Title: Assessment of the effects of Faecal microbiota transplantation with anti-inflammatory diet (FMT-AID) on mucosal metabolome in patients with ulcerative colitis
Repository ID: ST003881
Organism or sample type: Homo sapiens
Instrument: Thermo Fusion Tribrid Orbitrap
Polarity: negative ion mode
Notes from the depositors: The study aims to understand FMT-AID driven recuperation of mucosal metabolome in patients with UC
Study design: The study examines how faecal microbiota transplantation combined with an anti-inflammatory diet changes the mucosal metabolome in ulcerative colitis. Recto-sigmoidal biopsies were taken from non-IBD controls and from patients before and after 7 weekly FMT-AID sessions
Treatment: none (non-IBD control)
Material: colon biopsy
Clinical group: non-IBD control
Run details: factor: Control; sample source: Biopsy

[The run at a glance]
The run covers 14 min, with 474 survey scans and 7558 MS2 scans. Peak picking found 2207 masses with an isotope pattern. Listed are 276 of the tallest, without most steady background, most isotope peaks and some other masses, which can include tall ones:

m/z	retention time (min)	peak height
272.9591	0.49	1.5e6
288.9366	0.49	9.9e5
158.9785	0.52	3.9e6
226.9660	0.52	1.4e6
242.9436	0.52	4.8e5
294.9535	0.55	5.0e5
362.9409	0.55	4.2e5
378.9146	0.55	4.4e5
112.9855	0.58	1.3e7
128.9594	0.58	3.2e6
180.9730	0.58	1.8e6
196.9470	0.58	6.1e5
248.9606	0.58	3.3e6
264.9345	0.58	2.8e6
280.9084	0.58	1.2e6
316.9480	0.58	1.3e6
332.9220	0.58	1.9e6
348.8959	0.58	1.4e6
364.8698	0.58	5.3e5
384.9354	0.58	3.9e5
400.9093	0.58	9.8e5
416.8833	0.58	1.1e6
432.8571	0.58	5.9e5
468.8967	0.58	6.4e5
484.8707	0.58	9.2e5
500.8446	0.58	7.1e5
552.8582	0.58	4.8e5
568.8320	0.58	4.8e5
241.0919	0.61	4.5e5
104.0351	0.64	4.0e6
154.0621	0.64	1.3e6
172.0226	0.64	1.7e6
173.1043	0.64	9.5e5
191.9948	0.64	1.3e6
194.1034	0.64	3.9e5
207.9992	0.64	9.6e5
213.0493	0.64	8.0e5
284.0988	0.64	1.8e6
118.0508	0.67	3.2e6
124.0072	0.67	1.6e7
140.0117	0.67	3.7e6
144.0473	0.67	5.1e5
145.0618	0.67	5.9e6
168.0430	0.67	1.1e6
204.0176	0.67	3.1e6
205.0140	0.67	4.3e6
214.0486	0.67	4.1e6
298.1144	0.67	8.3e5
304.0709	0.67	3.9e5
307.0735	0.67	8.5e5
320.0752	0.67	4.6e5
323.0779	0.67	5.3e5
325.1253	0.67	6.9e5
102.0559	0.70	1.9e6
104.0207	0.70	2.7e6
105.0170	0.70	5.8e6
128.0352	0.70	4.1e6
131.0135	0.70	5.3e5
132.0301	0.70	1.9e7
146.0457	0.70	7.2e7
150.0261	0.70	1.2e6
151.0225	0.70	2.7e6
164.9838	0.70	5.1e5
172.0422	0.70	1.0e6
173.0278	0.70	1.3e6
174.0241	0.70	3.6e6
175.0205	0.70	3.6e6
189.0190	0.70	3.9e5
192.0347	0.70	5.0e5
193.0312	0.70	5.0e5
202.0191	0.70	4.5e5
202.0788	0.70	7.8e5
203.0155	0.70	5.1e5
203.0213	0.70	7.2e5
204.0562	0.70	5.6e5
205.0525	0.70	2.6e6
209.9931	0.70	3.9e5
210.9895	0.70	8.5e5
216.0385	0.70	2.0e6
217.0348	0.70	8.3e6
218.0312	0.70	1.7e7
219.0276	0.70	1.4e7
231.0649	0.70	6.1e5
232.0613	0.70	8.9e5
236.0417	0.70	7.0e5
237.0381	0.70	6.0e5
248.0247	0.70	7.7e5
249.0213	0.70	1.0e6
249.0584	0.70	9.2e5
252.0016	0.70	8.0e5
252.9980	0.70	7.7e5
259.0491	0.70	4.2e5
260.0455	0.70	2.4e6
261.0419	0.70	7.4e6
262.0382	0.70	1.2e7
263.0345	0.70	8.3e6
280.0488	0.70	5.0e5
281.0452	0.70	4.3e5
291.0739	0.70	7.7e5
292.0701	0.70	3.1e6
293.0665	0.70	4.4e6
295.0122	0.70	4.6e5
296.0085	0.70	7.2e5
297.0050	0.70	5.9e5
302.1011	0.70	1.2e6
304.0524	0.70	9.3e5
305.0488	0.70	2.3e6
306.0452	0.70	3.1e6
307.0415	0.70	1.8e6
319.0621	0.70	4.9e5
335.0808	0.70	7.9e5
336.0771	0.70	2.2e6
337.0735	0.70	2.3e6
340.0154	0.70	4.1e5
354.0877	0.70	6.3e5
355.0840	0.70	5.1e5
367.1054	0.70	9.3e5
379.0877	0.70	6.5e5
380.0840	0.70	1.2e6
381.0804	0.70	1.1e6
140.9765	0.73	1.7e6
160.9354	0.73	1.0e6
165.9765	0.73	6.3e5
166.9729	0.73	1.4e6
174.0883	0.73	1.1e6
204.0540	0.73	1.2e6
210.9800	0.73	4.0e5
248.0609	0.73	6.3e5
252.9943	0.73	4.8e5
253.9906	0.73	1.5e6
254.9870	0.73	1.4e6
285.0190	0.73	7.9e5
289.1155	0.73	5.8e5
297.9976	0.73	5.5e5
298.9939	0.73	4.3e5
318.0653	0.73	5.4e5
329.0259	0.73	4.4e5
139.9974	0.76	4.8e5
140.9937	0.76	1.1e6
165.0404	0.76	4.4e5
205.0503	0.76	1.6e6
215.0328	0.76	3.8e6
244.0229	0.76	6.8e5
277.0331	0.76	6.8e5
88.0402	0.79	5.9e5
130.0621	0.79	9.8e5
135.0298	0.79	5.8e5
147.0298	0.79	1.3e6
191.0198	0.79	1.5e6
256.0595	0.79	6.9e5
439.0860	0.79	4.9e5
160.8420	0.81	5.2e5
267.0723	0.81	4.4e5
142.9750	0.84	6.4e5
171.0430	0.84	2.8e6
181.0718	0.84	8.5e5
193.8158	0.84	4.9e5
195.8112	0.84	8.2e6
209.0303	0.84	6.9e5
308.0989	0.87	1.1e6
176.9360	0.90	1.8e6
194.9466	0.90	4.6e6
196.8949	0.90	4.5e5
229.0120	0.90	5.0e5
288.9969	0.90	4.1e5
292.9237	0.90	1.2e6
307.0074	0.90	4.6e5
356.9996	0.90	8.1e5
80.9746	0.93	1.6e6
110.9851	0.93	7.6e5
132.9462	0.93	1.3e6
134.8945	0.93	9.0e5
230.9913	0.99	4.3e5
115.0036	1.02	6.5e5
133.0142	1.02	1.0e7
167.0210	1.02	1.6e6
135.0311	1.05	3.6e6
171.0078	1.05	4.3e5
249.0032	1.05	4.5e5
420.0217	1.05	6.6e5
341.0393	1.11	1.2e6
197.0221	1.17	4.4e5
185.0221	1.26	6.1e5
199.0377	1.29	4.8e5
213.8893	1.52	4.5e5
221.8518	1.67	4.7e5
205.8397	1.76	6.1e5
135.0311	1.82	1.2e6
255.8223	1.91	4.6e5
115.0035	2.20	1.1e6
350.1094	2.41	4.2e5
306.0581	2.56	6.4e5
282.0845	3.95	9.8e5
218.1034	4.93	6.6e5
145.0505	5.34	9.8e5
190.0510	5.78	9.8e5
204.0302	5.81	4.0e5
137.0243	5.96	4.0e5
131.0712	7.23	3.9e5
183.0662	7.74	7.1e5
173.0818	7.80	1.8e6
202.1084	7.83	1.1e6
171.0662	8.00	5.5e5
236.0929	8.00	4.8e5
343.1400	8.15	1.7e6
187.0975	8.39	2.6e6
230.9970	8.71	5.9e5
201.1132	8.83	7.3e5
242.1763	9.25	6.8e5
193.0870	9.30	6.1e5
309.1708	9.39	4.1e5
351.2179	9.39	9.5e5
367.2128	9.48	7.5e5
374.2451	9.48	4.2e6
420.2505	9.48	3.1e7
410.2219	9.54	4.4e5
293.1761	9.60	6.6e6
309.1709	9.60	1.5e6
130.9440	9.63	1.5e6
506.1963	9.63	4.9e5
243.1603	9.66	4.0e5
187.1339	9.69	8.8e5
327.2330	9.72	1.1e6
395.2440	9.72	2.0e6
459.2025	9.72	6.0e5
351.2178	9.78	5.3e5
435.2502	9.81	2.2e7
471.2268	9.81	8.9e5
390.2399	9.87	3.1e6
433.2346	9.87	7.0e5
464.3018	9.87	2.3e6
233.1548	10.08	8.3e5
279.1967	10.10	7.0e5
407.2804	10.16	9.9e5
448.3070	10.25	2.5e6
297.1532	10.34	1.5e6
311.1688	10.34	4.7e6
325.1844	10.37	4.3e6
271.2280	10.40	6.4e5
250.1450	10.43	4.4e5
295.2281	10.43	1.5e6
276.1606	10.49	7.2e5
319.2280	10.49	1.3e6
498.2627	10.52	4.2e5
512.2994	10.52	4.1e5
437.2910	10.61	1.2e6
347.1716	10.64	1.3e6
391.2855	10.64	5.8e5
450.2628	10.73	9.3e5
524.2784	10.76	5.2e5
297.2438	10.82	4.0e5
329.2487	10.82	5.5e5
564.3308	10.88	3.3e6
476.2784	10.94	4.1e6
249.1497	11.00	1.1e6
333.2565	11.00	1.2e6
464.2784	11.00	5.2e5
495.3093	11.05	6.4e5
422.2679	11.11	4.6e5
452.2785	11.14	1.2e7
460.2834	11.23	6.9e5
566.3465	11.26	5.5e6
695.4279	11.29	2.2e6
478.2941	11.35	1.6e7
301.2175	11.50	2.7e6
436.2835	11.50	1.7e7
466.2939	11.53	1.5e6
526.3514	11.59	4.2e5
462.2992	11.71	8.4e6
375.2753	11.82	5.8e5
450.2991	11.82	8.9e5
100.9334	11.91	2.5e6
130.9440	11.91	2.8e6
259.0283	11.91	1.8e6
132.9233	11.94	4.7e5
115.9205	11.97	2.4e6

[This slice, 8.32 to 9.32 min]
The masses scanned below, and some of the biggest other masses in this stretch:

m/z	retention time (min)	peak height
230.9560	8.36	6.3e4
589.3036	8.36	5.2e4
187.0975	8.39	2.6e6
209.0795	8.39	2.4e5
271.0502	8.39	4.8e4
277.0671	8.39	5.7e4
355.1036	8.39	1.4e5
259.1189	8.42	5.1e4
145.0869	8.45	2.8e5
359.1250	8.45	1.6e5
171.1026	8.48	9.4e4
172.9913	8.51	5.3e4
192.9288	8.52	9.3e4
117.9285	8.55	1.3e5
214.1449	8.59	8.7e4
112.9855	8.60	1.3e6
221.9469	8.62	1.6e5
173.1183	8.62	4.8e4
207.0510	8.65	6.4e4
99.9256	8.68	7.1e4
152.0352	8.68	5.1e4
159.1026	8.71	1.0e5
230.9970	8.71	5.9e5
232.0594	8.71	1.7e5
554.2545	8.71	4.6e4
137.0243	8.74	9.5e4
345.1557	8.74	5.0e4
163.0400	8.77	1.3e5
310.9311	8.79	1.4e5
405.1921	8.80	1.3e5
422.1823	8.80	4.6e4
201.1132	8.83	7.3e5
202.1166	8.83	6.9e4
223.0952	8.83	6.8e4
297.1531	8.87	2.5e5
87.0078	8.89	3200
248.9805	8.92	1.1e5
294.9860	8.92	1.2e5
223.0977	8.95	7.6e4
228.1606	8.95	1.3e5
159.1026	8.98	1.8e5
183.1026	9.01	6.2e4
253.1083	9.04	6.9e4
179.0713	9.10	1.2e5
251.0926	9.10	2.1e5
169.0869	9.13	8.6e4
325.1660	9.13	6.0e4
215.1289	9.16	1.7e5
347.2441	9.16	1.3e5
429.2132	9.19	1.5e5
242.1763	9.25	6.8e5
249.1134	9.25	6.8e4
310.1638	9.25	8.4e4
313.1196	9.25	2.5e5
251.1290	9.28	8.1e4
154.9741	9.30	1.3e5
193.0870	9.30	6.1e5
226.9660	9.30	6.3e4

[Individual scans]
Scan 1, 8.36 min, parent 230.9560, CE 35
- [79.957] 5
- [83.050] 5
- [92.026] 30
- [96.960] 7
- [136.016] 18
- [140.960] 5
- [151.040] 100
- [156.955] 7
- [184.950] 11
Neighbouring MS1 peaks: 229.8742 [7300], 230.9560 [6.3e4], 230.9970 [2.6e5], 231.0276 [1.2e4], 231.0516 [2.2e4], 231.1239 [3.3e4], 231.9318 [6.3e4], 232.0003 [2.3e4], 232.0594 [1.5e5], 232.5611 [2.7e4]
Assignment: Likely inorganic or metal-containing ion. Estimated probability 0.80. The spectrum may be mixed.

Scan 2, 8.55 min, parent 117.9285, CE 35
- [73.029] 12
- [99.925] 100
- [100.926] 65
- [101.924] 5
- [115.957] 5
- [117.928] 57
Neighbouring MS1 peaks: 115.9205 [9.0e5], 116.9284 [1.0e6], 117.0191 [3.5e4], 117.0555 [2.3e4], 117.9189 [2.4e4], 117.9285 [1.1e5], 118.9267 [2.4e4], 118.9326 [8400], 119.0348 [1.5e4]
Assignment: Likely inorganic or metal-containing ion. Estimated probability 0.80.

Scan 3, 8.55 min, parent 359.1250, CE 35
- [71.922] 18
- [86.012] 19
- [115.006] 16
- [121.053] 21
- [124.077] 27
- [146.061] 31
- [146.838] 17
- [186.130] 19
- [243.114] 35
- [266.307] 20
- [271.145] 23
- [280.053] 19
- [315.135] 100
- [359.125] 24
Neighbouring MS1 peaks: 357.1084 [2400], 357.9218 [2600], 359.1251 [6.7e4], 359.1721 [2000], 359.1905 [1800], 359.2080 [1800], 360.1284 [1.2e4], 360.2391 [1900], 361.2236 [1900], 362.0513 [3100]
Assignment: Fragment formulas: 315.135 C17H19N2O4-, 243.114 C14H15N2O2-, 146.061 C9H8NO-. Best ion formula, uncertain: C18H19N2O6-. Estimated probability 0.79.
Possible structures for C18H20N2O6 [M-H]- (probability):
  O=C(O)C(NCCNC(C(=O)O)c1ccccc1O)c1ccc(O)cc1 0.13
  Cc1c(C)c(NC(=O)C=CC(=O)O)c(C)c(C)c1NC(=O)C=CC(=O)O 0.04
  something else 0.83

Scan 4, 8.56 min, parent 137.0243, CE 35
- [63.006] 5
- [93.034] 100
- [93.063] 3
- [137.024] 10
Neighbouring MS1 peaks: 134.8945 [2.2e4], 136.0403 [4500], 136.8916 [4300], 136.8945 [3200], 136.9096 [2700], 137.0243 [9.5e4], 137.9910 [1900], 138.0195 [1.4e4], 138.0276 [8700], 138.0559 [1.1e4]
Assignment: Likely formula C7H6O3 ([M-H]-, ion C7H5O3-). Estimated probability 0.86.
Possible structures for C7H6O3 [M-H]- (probability):
  Salicylic acid, O=C(O)c1ccccc1O 0.36
  something else 0.64

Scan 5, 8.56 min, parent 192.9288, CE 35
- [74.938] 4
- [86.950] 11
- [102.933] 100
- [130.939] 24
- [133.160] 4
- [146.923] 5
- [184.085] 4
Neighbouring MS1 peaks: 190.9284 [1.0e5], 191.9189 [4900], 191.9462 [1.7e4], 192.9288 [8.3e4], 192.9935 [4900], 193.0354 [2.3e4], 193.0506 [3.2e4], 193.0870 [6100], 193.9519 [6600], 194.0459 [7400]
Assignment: Likely inorganic or metal-containing ion. Estimated probability 0.80.

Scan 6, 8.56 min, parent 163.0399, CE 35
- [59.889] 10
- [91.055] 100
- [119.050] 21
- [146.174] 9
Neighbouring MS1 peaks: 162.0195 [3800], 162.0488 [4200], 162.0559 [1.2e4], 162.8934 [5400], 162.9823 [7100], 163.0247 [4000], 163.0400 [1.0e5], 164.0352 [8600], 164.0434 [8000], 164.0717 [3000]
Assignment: Likely formula C9H8O3 ([M-H]-, ion C9H7O3-). Estimated probability 0.89.
Possible structures for C9H8O3 [M-H]- (probability):
  4-oxatricyclo[5.2.1.02,6]dec-1-ene-3,5-dione, O=C1OC(=O)C2C1=C1CCC2C1 0.13
  3-hydroxy-5-methyl-3H-2-benzofuran-1-one, Cc1ccc2c(c1)C(O)OC2=O 0.03
  Phenylpyruvic acid, O=C(O)C(=O)Cc1ccccc1 0.03
  something else 0.81

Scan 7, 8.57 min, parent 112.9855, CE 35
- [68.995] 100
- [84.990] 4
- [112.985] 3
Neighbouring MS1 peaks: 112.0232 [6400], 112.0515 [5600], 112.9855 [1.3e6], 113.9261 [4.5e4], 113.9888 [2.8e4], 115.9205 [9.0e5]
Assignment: Assigned product ions: 84.990 CF3O-, 68.995 CF3-. Likely Trifluoroacetic acid, O=C(O)C(F)(F)F (C2HF3O2, [M-H]-). Estimated probability 0.81. Class: Carboxylic acids and derivatives.
Possible structures for C2HF3O2 [M-H]- (probability):
  Trifluoroacetic acid, O=C(O)C(F)(F)F 0.81
  something else 0.19

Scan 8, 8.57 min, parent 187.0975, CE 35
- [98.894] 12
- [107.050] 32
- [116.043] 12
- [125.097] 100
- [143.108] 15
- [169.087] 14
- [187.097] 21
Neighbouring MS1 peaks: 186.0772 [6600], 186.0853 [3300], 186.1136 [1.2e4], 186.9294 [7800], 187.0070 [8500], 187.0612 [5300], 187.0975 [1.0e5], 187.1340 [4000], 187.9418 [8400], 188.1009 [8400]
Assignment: Assigned product ions: 143.108 C8H15O2-, 125.097 C8H13O-, 107.050 C7H7O-. Likely Azelaic acid, O=C(O)CCCCCCCC(=O)O (C9H16O4, [M-H]-). Estimated probability 0.85. Class: Fatty Acyls.
Possible structures for C9H16O4 [M-H]- (probability):
  Azelaic acid, O=C(O)CCCCCCCC(=O)O 0.85
  something else 0.15

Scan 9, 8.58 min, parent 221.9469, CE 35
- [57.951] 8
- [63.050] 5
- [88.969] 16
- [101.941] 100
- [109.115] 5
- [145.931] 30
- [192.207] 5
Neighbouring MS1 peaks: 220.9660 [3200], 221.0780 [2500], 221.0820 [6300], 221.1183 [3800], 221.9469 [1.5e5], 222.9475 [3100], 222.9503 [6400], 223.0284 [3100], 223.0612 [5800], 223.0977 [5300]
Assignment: Likely inorganic or metal-containing ion. Estimated probability 0.80.

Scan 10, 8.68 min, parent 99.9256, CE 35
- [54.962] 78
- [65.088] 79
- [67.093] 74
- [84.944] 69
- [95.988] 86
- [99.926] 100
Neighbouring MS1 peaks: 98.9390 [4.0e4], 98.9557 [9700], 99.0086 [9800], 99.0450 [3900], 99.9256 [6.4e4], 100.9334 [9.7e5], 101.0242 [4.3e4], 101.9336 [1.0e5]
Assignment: Likely inorganic or metal-containing ion. Estimated probability 0.65.

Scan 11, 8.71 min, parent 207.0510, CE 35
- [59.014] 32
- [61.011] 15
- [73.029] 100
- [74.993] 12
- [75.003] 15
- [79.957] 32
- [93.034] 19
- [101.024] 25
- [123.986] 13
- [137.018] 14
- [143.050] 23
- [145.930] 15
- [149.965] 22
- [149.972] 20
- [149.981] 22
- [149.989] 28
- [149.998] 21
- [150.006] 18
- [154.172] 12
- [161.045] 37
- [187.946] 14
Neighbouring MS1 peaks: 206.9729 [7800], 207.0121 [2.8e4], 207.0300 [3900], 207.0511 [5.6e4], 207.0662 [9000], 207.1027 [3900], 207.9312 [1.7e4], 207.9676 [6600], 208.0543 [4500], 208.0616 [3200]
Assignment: Assigned ions: 161.045 C6H9O5-, 73.029 C3H5O2-, 59.014 C2H3O2-. The ion is C7H11O7-. Much of the strong signal is not assigned to this ion.

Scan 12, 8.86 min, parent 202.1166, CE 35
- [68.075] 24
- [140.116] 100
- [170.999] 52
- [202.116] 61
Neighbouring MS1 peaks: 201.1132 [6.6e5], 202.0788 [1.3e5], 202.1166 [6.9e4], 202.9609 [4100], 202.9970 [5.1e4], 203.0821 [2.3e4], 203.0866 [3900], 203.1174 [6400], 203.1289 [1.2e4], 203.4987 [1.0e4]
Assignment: The ion is C10H17O4-. What was isolated is the M+1 isotope of that ion. The spectrum may be mixed.

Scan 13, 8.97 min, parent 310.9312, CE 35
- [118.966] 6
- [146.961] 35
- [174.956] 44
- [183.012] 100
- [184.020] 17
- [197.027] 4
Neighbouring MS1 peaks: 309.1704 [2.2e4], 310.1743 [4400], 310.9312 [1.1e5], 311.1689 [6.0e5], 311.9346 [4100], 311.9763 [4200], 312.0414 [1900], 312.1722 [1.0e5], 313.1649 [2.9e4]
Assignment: Likely inorganic or metal-containing ion. A better scan would help confirm this. Estimated probability 0.78. The spectrum may be mixed.

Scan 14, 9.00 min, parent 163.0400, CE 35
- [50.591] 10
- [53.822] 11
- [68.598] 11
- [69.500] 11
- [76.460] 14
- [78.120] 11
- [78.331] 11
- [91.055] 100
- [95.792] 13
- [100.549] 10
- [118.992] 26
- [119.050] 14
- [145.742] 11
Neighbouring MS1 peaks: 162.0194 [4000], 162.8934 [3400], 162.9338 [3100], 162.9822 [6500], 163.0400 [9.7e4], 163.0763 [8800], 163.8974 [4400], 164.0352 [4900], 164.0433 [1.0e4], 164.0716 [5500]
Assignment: Likely Phenylpyruvic acid, O=C(O)C(=O)Cc1ccccc1 (C9H8O3, [M-H]-). Much of the strong signal is not assigned to this ion.

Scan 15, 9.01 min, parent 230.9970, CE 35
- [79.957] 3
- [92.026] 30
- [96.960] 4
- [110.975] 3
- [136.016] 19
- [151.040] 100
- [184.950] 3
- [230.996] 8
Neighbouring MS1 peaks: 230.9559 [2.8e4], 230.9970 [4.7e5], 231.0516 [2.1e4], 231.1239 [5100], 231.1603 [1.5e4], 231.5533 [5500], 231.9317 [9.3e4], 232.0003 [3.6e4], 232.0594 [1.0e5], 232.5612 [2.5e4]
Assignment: Likely formula C8H8O6S ([M-H]-, ion C8H7O6S-). Estimated probability 0.99.
Possible structures for C8H8O6S [M-H]- (probability):
  methyl-4-hydroxybenzoate O-sulfate, COC(=O)c1ccc(OS(=O)(=O)O)cc1 0.27
  Vanillin-4-sulfate, COc1cc(C=O)ccc1OS(=O)(=O)O 0.04
  COC(=O)c1cccc(OS(=O)(=O)O)c1 (in silico) 0.04
  something else 0.65

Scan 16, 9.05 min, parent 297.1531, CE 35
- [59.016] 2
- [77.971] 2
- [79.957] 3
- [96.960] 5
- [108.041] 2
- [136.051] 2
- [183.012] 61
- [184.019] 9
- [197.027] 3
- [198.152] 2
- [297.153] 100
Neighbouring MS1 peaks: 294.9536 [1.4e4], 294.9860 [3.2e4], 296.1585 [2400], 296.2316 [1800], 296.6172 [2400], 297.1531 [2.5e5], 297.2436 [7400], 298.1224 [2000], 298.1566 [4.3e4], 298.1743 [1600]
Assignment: Peaks explained: 197.027 C9H9O3S-, 183.012 C8H7O3S-. Likely formula C16H26O3S ([M-H]-, ion C16H25O3S-). Estimated probability 0.98. Class: Benzene and substituted derivatives.
Possible structures for C16H26O3S [M-H]- (probability):
  4-decan-3-ylbenzenesulfonic acid, CCCCCCCC(CC)c1ccc(S(=O)(=O)O)cc1 0.18
  4-decan-2-ylbenzenesulfonic acid, CCCCCCCCC(C)c1ccc(S(=O)(=O)O)cc1 0.07
  4-decylbenzenesulfonic acid, CCCCCCCCCCc1ccc(S(=O)(=O)O)cc1 0.05
  4-decan-5-ylbenzenesulfonic acid, CCCCCC(CCCC)c1ccc(S(=O)(=O)O)cc1 0.04
  C10-LAS, CCCCCCC(CCC)c1ccc(S(=O)(=O)O)cc1 0.04
  something else 0.62

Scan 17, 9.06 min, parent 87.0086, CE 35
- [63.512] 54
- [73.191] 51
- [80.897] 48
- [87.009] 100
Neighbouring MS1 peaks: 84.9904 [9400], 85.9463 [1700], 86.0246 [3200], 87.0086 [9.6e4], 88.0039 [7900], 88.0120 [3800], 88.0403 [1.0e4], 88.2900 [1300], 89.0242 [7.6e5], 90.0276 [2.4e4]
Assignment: The ion is C3H3O3-. May be an in-source fragment. Much of the strong signal is not assigned to this ion.

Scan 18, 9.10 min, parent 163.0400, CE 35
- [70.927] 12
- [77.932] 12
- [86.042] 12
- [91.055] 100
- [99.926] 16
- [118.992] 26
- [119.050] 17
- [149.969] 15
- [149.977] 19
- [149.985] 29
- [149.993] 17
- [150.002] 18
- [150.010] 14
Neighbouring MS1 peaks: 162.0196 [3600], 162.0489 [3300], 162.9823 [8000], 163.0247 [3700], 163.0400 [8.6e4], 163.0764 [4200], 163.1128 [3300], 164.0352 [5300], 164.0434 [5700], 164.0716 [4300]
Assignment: Fragments: 119.050 C8H7O-, 91.055 C7H7-. [M-H]- of C9H8O3; best candidate, uncertain: Phenylpyruvic acid, O=C(O)C(=O)Cc1ccccc1. Much of the strong signal is not assigned to this ion.

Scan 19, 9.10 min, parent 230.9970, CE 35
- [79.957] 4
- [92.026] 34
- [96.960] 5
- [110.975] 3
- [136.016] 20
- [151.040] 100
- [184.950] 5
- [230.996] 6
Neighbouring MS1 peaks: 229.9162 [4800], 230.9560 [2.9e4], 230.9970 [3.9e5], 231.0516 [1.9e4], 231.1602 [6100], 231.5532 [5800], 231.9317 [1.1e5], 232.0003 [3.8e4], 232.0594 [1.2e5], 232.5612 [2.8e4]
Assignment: Assigned product ions: 151.040 C8H7O3-, 96.960 HO4S-. Likely formula C8H8O6S ([M-H]-, ion C8H7O6S-). Estimated probability 0.99.
Possible structures for C8H8O6S [M-H]- (probability):
  methyl-4-hydroxybenzoate O-sulfate, COC(=O)c1ccc(OS(=O)(=O)O)cc1 0.27
  Vanillin-4-sulfate, COc1cc(C=O)ccc1OS(=O)(=O)O 0.04
  COC(=O)c1cccc(OS(=O)(=O)O)c1 (in silico) 0.04
  something else 0.65

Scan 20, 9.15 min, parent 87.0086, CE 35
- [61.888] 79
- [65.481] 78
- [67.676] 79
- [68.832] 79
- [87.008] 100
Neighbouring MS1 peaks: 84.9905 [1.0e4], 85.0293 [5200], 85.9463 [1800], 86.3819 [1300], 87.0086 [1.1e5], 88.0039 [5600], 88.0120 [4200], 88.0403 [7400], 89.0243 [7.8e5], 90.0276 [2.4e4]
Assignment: The ion is C3H3O3-. May be an in-source fragment. Much of the strong signal is not assigned to this ion.

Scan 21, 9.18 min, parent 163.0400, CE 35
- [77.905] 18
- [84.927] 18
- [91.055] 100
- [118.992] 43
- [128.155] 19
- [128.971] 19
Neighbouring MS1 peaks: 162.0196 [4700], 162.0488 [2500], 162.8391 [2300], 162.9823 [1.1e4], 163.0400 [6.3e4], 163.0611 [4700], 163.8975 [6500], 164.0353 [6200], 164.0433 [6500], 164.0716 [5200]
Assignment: [M-H]- of C9H8O3; best candidate, uncertain: Phenylpyruvic acid, O=C(O)C(=O)Cc1ccccc1. Much of the strong signal is not assigned to this ion.

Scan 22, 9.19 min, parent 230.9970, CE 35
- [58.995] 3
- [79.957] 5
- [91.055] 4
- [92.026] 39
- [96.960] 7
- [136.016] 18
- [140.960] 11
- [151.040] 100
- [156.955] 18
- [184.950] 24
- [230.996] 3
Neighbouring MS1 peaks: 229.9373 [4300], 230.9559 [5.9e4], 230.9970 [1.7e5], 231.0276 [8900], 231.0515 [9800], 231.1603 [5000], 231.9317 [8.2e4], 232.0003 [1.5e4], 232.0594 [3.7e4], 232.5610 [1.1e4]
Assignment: Assigned ions: 151.040 C8H7O3-, 96.960 HO4S-, 91.055 C7H7-. Likely formula C8H8O6S ([M-H]-, ion C8H7O6S-). Estimated probability 0.99.
Possible structures for C8H8O6S [M-H]- (probability):
  methyl-4-hydroxybenzoate O-sulfate, COC(=O)c1ccc(OS(=O)(=O)O)cc1 0.27
  Vanillin-4-sulfate, COc1cc(C=O)ccc1OS(=O)(=O)O 0.04
  COC(=O)c1cccc(OS(=O)(=O)O)c1 (in silico) 0.04
  something else 0.65

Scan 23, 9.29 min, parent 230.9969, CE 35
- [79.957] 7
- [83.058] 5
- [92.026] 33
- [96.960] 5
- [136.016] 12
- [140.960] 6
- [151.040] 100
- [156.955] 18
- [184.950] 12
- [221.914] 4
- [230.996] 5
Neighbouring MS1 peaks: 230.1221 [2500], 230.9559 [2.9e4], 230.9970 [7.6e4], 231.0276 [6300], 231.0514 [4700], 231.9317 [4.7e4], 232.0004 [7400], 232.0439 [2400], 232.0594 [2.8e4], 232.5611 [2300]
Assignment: Fragments: 151.040 C8H7O3-, 96.960 HO4S-. Likely formula C8H8O6S ([M-H]-, ion C8H7O6S-). Estimated probability 0.99.
Possible structures for C8H8O6S [M-H]- (probability):
  methyl-4-hydroxybenzoate O-sulfate, COC(=O)c1ccc(OS(=O)(=O)O)cc1 0.27
  Vanillin-4-sulfate, COc1cc(C=O)ccc1OS(=O)(=O)O 0.04
  COC(=O)c1cccc(OS(=O)(=O)O)c1 (in silico) 0.04
  something else 0.65

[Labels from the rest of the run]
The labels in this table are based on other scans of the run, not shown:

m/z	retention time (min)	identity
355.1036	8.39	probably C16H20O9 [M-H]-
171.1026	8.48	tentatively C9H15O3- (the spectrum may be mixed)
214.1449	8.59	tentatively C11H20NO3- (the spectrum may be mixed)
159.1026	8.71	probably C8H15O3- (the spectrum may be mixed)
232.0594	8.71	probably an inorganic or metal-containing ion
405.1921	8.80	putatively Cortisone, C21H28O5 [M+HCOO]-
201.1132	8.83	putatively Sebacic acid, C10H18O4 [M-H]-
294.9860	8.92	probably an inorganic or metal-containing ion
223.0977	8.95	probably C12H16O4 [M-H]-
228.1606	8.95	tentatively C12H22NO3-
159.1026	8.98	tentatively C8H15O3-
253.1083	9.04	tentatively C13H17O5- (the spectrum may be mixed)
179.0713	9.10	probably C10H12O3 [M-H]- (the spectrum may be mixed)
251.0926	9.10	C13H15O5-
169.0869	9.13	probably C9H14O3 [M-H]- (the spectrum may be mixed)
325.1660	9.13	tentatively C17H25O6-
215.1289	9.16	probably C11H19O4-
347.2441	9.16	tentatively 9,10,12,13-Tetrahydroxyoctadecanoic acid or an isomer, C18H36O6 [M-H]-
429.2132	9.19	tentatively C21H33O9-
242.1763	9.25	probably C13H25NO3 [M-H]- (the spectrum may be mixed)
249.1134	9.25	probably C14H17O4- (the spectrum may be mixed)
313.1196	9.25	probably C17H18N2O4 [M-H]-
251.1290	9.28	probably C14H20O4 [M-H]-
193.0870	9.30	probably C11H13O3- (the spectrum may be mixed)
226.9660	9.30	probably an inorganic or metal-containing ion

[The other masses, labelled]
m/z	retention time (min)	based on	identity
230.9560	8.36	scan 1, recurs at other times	probably an inorganic or metal-containing ion (perhaps background, or a peak's tail)
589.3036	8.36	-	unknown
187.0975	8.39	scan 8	likely Azelaic acid, C9H16O4 [M-H]-
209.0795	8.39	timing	probably [M+Na-2H]- of the molecule that gives 187.0975 (likely Azelaic acid)
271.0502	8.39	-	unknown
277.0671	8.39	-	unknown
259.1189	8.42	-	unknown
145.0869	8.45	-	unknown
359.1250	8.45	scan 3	tentatively C18H19N2O6-
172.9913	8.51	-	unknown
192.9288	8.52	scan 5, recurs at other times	probably an inorganic or metal-containing ion (perhaps background, or a peak's tail)
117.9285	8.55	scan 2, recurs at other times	probably an inorganic or metal-containing ion (perhaps background, or a peak's tail)
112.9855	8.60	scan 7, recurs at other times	likely Trifluoroacetic acid, C2HF3O2 [M-H]-, usually a lab contaminant (perhaps background, or a peak's tail)
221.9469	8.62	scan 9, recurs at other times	probably an inorganic or metal-containing ion (perhaps background, or a peak's tail)
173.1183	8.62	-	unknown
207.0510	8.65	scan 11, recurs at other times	probably C7H11O7- (the spectrum may be mixed) (perhaps background, or a peak's tail)
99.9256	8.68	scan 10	probably an inorganic or metal-containing ion
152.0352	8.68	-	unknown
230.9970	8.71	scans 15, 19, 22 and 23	probably C8H8O6S [M-H]-
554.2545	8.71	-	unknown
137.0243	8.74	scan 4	probably C7H6O3 [M-H]-
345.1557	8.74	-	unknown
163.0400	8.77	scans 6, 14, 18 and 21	likely Phenylpyruvic acid, C9H8O3 [M-H]- (the spectrum may be mixed)
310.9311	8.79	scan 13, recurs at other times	probably an inorganic or metal-containing ion (perhaps background, or a peak's tail)
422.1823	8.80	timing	probably [M+NO3]- of the molecule that gives 405.1921 (putatively Cortisone)
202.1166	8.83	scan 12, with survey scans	probably an isotope peak of 201.1132
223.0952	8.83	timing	probably [M+Na-2H]- of the molecule that gives 201.1132 (putatively Sebacic acid)
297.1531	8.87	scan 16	probably C16H26O3S [M-H]-
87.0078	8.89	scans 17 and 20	probably C3H3O3- (the spectrum may be mixed)
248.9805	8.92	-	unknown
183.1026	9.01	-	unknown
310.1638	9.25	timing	probably [M-H+HCOONa]- of the molecule that gives 242.1763 (C13H25NO3)
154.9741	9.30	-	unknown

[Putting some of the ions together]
- At 8.39 min, 2 masses probably come from one molecule, likely Azelaic acid (C9H16O4): 187.0975 [M-H]- and 209.0795 [M+Na-2H]-.
- At 8.80 min, 2 masses probably come from one molecule, putatively Cortisone (C21H28O5): 405.1921 [M+HCOO]- and 422.1823 [M+NO3]-.
- At 8.83 min, 2 masses probably come from one molecule, putatively Sebacic acid (C10H18O4): 201.1132 [M-H]- and 223.0952 [M+Na-2H]-.
- At 9.25 min, 2 masses probably come from one molecule, C13H25NO3: 242.1763 [M-H]- and 310.1638 [M-H+HCOONa]-.